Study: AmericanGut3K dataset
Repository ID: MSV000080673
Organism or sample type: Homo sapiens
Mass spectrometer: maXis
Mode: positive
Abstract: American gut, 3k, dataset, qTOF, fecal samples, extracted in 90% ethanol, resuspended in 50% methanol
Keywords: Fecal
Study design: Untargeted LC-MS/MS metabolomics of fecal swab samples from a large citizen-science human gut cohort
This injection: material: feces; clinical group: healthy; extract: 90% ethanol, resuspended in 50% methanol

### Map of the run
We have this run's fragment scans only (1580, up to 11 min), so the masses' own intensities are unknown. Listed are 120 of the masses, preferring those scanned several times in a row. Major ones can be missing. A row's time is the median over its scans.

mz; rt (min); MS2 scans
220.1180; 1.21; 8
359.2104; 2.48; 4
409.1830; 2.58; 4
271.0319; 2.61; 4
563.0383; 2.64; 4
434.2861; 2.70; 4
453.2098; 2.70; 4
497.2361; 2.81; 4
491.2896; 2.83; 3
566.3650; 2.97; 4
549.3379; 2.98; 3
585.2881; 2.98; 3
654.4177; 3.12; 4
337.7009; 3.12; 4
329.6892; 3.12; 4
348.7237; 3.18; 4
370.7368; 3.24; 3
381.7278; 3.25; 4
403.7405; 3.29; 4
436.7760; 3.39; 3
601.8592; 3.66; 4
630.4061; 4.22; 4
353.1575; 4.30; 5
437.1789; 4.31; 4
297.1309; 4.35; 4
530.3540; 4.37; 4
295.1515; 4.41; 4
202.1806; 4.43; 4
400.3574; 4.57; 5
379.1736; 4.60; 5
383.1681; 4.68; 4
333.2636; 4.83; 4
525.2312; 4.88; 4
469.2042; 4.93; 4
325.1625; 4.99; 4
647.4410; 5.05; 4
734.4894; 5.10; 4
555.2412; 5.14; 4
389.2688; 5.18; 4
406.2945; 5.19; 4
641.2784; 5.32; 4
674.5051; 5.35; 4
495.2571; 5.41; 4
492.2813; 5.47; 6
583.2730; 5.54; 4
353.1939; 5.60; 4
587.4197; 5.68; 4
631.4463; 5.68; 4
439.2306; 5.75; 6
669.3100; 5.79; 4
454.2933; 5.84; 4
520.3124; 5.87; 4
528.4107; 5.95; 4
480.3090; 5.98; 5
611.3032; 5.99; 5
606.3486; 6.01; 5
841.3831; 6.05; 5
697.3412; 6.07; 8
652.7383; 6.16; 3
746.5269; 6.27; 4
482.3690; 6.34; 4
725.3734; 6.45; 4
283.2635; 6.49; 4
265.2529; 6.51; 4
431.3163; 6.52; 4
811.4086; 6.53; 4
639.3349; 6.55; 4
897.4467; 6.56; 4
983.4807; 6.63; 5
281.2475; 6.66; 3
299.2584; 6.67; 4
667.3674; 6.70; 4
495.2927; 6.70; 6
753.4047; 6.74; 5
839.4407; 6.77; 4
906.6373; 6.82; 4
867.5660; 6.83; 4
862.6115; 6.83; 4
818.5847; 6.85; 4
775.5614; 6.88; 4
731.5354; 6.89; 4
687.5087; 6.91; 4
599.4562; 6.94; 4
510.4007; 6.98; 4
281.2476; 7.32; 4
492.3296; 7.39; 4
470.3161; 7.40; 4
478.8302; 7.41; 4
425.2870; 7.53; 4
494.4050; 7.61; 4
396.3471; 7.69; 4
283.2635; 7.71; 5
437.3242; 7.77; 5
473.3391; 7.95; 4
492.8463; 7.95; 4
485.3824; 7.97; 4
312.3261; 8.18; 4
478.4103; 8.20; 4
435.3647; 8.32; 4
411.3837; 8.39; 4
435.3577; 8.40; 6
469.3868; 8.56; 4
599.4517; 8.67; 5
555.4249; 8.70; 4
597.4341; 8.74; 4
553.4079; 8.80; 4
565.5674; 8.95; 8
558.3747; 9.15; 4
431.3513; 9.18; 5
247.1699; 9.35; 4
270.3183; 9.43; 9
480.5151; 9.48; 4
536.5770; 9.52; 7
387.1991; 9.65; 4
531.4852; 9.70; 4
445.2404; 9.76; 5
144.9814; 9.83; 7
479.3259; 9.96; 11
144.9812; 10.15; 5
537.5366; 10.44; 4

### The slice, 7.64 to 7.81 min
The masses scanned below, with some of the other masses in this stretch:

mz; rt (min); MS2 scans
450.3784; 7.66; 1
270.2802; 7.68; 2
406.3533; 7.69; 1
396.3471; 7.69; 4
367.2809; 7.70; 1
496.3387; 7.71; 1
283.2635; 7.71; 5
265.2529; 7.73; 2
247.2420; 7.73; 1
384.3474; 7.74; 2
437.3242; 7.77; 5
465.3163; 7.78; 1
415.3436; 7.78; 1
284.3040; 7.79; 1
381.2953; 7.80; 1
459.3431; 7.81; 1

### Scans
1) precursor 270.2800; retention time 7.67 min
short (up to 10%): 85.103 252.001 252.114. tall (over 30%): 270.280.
The ion is C17H36NO+. A better scan would help confirm this.

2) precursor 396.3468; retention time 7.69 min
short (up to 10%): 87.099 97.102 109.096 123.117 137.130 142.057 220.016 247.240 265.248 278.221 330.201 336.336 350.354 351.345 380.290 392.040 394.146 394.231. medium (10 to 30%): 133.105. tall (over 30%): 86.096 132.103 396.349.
The ion is C24H46NO3+. A better scan would help confirm this. Some main peaks are unassigned, so the spectrum may be mixed.

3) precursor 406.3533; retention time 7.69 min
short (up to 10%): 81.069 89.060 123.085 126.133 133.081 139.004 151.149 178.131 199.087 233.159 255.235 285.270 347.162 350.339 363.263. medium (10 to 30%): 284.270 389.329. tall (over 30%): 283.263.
Tentative composition C22H48NO5+. A better scan would help confirm this. Some main peaks are unassigned, so the spectrum may be mixed.

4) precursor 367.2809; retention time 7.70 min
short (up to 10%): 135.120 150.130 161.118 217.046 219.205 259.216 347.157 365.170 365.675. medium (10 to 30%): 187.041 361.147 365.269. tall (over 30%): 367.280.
Tentative composition C20H40NaO4+. A better scan would help confirm this.

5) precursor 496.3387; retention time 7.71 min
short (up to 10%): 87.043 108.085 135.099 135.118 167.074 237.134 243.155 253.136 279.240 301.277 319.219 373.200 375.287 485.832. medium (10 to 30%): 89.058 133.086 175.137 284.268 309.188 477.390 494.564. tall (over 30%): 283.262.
Fragments with one fitting formula: 87.043 C4H7O2+. No confident formula. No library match.

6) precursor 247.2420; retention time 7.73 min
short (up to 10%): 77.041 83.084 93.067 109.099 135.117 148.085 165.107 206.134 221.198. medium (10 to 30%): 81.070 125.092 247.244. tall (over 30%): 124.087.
Tentative composition C18H31+. Another ion of the same compound would help confirm this. Some main peaks are unassigned, so the spectrum may be mixed.

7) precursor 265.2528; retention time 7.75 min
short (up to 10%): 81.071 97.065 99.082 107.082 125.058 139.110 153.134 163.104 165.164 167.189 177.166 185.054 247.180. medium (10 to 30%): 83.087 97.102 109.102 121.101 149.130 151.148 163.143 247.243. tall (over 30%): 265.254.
The ion is C18H33O+.

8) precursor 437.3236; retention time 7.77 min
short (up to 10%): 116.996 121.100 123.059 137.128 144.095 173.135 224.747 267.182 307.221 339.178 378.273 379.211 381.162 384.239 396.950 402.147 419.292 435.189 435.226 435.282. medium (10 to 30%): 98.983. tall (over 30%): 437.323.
Tentative composition C24H46NaO5+. Another ion of the same compound would help confirm this. (p = 0.71).
Assigned peaks:
  437.323 C24H46NaO5+ precursor
  121.100 C9H13+

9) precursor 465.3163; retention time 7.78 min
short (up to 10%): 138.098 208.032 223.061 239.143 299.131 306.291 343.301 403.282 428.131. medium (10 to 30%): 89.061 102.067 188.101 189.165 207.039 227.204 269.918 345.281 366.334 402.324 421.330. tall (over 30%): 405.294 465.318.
Tentative composition C25H46NaO6+. A better scan would help confirm this.

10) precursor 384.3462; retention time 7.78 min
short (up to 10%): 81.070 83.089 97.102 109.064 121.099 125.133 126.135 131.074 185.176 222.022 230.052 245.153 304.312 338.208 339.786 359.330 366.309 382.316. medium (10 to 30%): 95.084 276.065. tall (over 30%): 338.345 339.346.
Tentative composition C23H46NO3+.

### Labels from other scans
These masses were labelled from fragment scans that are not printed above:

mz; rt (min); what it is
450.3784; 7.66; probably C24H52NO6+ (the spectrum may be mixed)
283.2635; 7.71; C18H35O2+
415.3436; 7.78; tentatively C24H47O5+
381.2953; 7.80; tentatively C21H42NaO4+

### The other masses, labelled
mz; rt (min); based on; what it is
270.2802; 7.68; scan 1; probably C17H36NO+
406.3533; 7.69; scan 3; tentatively C22H48NO5+ (the spectrum may be mixed)
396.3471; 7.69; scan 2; probably C24H46NO3+ (the spectrum may be mixed)
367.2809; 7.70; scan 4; tentatively C20H40NaO4+
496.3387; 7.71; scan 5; no label
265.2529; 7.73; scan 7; probably C18H33O+
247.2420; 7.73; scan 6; tentatively C18H31+ (the spectrum may be mixed)
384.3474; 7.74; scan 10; tentatively C23H46NO3+
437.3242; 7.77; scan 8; tentatively C24H46NaO5+
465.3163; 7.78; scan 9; tentatively C25H46NaO6+
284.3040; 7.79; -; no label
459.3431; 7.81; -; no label